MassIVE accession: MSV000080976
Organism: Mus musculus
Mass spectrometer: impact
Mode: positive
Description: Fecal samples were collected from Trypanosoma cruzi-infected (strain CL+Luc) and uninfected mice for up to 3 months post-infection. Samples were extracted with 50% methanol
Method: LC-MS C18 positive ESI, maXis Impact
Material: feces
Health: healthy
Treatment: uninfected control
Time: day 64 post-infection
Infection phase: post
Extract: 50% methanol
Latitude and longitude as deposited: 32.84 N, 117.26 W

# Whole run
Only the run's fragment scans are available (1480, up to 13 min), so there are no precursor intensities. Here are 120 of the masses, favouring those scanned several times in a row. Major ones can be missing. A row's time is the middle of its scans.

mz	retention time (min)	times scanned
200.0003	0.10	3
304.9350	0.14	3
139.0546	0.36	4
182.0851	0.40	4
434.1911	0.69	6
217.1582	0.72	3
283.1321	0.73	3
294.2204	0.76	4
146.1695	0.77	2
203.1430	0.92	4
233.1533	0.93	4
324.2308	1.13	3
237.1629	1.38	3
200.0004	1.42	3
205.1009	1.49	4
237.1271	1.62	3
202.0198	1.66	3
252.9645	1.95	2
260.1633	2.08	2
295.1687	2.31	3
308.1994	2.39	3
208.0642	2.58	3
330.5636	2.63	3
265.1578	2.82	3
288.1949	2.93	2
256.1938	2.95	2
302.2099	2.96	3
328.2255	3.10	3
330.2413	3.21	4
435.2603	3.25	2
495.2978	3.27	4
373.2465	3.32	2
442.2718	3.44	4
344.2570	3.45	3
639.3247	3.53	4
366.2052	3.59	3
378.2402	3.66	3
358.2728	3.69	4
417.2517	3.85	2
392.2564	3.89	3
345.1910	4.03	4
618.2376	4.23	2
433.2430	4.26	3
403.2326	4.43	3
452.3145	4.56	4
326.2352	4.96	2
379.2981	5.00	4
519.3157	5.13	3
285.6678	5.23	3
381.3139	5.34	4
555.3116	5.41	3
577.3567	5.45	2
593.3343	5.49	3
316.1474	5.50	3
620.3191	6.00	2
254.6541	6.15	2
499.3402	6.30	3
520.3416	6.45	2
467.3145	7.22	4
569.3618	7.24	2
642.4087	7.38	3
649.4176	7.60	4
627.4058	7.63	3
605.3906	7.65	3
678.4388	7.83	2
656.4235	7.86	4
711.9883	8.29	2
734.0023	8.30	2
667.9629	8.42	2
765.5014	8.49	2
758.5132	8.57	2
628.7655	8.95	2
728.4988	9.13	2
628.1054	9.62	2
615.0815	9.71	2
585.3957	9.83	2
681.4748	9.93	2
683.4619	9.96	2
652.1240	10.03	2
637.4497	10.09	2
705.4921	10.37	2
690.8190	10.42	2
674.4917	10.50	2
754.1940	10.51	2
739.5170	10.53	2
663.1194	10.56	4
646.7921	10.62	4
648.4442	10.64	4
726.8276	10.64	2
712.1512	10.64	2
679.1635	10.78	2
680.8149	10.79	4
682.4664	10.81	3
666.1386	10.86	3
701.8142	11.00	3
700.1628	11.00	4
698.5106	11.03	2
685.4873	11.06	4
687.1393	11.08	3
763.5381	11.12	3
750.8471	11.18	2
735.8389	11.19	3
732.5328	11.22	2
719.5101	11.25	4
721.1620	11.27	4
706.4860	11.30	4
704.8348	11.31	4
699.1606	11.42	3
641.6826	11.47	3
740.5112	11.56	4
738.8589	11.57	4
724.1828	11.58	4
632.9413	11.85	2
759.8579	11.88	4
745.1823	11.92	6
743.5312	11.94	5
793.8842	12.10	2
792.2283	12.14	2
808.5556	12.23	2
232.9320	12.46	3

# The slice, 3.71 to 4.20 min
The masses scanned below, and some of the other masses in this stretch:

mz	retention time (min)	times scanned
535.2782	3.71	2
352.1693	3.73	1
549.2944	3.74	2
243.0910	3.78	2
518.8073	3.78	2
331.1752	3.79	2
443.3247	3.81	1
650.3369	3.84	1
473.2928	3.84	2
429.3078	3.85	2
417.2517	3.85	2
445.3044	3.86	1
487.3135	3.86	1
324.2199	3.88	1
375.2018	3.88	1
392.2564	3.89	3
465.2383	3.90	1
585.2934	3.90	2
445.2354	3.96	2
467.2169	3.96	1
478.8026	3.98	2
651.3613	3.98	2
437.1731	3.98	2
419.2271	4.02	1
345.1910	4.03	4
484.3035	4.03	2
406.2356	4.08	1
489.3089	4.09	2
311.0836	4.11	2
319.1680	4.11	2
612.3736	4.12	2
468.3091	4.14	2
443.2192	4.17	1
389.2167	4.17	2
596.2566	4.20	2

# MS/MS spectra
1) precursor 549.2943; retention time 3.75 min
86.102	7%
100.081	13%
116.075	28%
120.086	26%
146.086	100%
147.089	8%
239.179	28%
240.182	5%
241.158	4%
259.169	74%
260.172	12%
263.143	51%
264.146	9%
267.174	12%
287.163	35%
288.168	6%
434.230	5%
Tentative composition C27H41N4O8+. Confidence 0.63.
Peaks: 434.230 = C22H32N3O6+; 287.163 = C13H23N2O5+

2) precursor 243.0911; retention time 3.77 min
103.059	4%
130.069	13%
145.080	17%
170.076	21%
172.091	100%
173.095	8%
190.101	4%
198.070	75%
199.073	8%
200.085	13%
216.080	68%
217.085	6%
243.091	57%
Tentative composition C12H11N4O2+. This scan alone may not settle the call. Much of the strong signal is not assigned to this ion.

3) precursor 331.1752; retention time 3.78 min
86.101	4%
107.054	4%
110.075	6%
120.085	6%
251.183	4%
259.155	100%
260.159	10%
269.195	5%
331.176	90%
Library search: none. Candidate ion formulas, none certain: C20H27O2S+ 0.37.

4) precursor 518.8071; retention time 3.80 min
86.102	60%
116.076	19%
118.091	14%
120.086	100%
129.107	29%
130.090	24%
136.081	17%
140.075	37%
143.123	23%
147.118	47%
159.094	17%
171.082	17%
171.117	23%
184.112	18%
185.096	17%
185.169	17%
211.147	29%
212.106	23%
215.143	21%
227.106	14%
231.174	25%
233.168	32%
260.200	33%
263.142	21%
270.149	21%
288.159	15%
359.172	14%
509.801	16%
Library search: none. No confident formula.

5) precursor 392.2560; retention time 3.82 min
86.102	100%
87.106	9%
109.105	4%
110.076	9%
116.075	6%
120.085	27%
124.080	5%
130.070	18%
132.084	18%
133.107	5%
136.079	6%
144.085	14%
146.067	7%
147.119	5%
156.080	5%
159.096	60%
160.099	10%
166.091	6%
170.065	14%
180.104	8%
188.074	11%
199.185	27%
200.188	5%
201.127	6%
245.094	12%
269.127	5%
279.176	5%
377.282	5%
Ion C21H34N3O4+, likely [M+H]+ of C21H33N3O4; structure open. Much of the strong signal is not assigned to this ion.

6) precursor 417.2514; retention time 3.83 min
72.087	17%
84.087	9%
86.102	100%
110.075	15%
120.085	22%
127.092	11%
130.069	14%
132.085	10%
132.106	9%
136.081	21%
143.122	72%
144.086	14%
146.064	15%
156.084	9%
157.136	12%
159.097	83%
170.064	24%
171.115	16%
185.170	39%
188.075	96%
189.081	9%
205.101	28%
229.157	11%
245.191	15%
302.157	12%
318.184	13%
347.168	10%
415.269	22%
The ion is C22H33N4O4+. Much of the strong signal is not assigned to this ion.

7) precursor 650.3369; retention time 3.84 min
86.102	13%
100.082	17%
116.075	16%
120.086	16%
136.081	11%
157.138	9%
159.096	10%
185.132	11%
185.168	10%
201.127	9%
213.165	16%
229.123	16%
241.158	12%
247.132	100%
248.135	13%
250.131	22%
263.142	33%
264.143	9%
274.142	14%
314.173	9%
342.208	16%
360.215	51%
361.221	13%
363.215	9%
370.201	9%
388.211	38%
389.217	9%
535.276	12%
Ion C31H48N5O10+, likely [M+H]+ of C31H47N5O10; structure open. Confidence 0.78.
Peaks: 535.276 = C26H39N4O8+; 360.215 = C16H30N3O6+; 314.173 = C14H24N3O5+; 274.142 = C11H20N3O5+; 263.142 = C14H19N2O3+; 229.123 = C15H17O2+; 213.165 = C16H21+; 185.132 = C14H17+

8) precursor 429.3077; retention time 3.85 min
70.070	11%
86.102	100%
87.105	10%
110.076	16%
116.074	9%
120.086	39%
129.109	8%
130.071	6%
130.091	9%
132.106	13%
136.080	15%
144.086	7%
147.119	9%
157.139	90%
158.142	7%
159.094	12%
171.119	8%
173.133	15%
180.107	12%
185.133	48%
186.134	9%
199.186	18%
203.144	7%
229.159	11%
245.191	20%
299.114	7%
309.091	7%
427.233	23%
Ion C21H41N4O5+, likely [M+H]+ of C21H40N4O5; structure open. Much of the strong signal is not assigned to this ion.

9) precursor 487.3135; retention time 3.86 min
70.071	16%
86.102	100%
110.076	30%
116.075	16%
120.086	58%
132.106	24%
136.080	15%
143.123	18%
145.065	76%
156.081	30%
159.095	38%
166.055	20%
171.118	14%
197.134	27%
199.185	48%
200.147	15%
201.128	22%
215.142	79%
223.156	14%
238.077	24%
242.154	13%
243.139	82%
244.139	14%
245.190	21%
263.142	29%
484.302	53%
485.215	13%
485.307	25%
Tentative composition C23H43N4O7+. This scan alone may not settle the call.

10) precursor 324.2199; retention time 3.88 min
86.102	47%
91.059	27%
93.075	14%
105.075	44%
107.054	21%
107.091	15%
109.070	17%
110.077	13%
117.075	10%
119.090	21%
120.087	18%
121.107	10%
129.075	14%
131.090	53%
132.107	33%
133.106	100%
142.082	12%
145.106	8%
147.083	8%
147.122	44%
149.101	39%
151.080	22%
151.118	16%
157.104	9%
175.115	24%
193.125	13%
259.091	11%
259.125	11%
Tentative composition C18H30NO4+. Much of the strong signal is not assigned to this ion.

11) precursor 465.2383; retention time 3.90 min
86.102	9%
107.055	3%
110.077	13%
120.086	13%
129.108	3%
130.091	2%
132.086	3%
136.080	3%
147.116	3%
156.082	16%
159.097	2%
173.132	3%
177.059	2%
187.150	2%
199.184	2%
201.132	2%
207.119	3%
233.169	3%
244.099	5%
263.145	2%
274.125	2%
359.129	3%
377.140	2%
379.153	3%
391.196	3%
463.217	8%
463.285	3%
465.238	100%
Tentative composition C25H34N2NaO5+. This ion alone may not settle the call.

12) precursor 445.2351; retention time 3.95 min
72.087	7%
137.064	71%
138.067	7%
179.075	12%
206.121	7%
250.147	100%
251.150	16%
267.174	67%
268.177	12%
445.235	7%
[M+H]+ of C24H32N2O6; best candidate, uncertain: JBIR-94, COc1cc(CCC(=O)NCCCCNC(=O)CCc2ccc(O)c(OC)c2)ccc1O. Confidence 0.67.
Peaks: 445.235 = C24H33N2O6+ precursor; 250.147 = C14H20NO3+
Ranked candidates for C24H32N2O6 [M+H]+: JBIR-94, COc1cc(CCC(=O)NCCCCNC(=O)CCc2ccc(O)c(OC)c2)ccc1O, p=67%; other, p=33%

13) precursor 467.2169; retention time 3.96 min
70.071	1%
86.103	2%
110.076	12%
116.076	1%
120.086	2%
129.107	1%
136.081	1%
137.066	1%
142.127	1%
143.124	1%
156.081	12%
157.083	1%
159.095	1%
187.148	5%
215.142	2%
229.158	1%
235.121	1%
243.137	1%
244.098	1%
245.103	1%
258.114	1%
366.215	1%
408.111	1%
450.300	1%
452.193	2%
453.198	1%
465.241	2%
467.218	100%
Comes out with scan 12, and the two masses fit one molecule, C24H32N2O6, as [M+H]+ there and [M+Na]+ here. That would make the ion C24H32N2NaO6+.
Peaks: 467.218 = C24H32N2NaO6+ precursor; 235.121 = C14H16N2Na+; 156.081 = C11H10N+

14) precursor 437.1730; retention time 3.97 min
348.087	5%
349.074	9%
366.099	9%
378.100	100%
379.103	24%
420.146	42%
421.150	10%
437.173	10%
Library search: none. Candidate ion formulas, none certain: C16H29N4O8S+ 0.29. Precursor loses NH3 to 420.146, C3H9N to 378.100.

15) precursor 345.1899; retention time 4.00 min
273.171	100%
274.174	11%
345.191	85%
Tentative composition C21H29O2S+. This scan alone may not settle the call. Confidence 0.72.
Peaks: 345.191 = C21H29O2S+ precursor; 273.171 = C18H25S+ (C3H4O2 lost)
Ranked candidates for C21H28O2S [M+H]+: CC(=O)C1CCC2C3CC4SCC5(CCC(=O)C=C45)C3CCC12C, p=25%; CC(=O)C1CCC2C3CC4=C5CC(=O)CCC5(CS4)C3CCC12C, p=5%; other, p=70%

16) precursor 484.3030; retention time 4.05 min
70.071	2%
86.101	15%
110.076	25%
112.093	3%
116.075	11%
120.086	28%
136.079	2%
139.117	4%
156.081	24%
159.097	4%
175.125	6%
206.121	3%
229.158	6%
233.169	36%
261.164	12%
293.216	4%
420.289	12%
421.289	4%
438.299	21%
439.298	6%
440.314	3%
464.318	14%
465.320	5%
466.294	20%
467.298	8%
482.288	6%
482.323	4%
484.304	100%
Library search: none. No confident formula. Precursor loses H2O to 466.294, CH2O2 to 438.299, CH2O2 + H2O to 420.289.

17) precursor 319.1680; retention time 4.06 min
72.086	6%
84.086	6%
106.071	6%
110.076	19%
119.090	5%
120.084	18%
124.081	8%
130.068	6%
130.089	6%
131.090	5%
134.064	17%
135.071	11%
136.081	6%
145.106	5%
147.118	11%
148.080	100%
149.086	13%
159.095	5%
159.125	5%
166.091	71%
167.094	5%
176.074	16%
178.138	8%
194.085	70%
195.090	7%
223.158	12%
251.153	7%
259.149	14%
Tentative composition C17H23N2O4+. This scan alone may not settle the call. Much of the strong signal is not assigned to this ion.

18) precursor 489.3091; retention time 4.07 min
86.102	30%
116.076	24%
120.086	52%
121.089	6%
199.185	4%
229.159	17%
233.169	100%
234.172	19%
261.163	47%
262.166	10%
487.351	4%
Ion C26H41N4O5+, likely [M+H]+ of C26H40N4O5; structure open. Much of the strong signal is not assigned to this ion.

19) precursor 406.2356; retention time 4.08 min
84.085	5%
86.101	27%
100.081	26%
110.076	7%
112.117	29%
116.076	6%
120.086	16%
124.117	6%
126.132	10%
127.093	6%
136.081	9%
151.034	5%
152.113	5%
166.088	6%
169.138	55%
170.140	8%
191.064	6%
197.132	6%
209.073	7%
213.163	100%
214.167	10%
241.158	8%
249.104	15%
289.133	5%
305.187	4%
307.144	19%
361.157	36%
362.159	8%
Tentative composition C21H32N3O5+. This scan alone may not settle the call. Much of the strong signal is not assigned to this ion.

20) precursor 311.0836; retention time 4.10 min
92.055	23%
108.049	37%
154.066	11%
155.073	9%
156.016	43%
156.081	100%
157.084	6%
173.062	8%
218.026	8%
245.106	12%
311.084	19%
Likely Sulfadimethoxine, COc1cc(NS(=O)(=O)c2ccc(N)cc2)nc(OC)n1 (C12H14N4O4S, [M+H]+). Confidence 0.79.
Peaks: 311.084 = C12H15N4O4S+ precursor; 245.106 = C12H13N4O2+ (H2O2S lost); 156.081 = C11H10N+; 108.049 = C3H10NOS+; 92.055 = C3H10NS+
Ranked candidates for C12H14N4O4S [M+H]+: Sulfadimethoxine, COc1cc(NS(=O)(=O)c2ccc(N)cc2)nc(OC)n1, p=79%; sulphamoprine, COc1cc(OC)nc(NS(=O)(=O)c2ccc(N)cc2)n1, p=9%; Sulfadoxine, COc1ncnc(NS(=O)(=O)c2ccc(N)cc2)c1OC, p=5%; other, p=7%

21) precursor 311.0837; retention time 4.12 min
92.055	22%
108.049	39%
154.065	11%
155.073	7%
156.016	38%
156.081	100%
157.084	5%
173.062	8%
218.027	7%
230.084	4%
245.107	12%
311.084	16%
Likely Sulfadimethoxine, COc1cc(NS(=O)(=O)c2ccc(N)cc2)nc(OC)n1 (C12H14N4O4S, [M+H]+). Confidence 0.79. Class: Benzene and substituted derivatives.
Peaks: 311.084 = C12H15N4O4S+ precursor; 245.107 = C12H13N4O2+ (H2O2S lost); 156.081 = C11H10N+; 108.049 = C3H10NOS+; 92.055 = C3H10NS+
Ranked candidates for C12H14N4O4S [M+H]+: Sulfadimethoxine, COc1cc(NS(=O)(=O)c2ccc(N)cc2)nc(OC)n1, p=79%; sulphamoprine, COc1cc(OC)nc(NS(=O)(=O)c2ccc(N)cc2)n1, p=9%; Sulfadoxine, COc1ncnc(NS(=O)(=O)c2ccc(N)cc2)c1OC, p=5%; other, p=7%

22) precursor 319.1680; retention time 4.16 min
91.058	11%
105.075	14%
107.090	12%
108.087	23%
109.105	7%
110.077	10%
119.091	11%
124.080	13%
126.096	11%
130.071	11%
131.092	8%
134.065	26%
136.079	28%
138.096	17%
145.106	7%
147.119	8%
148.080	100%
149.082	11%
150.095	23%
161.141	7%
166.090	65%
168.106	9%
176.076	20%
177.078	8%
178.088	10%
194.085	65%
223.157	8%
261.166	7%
Tentative composition C17H23N2O4+. This scan alone may not settle the call. Much of the strong signal is not assigned to this ion.

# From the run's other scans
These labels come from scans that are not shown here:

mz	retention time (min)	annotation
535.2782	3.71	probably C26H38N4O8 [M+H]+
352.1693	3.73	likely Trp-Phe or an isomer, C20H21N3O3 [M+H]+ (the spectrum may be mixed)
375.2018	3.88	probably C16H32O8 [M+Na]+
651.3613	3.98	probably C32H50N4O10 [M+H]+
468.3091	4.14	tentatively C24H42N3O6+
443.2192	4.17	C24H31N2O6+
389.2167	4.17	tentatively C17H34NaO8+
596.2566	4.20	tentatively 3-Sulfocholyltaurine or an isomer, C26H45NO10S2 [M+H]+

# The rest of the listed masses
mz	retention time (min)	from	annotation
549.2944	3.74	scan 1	tentatively C27H41N4O8+
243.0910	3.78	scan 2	tentatively C12H11N4O2+ (the spectrum may be mixed)
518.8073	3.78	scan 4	unassigned
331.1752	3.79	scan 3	unassigned
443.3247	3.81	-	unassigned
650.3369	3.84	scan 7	probably C31H47N5O10 [M+H]+
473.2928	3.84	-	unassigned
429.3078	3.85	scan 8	probably C21H40N4O5 [M+H]+ (the spectrum may be mixed)
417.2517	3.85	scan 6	probably C22H33N4O4+ (the spectrum may be mixed)
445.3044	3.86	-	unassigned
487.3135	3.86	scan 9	tentatively C23H43N4O7+
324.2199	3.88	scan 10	tentatively C18H30NO4+ (the spectrum may be mixed)
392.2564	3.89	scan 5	probably C21H33N3O4 [M+H]+ (the spectrum may be mixed)
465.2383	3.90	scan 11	tentatively C25H34N2NaO5+
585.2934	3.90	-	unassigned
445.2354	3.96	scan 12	tentatively JBIR-94, C24H32N2O6 [M+H]+
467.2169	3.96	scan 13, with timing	probably [M+Na]+ of the molecule that gives 445.2354 (tentatively JBIR-94)
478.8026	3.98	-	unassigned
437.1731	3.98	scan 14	unassigned
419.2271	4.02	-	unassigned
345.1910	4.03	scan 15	tentatively C21H29O2S+
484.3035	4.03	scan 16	unassigned
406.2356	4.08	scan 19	tentatively C21H32N3O5+ (the spectrum may be mixed)
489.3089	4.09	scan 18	probably C26H40N4O5 [M+H]+ (the spectrum may be mixed)
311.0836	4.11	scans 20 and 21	likely Sulfadimethoxine, C12H14N4O4S [M+H]+, often an added standard
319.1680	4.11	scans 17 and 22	tentatively C17H23N2O4+ (the spectrum may be mixed)
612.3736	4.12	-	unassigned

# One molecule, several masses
- At 3.96 min, 2 masses probably come from one molecule, tentatively JBIR-94 (C24H32N2O6): 445.2354 [M+H]+ and 467.2169 [M+Na]+.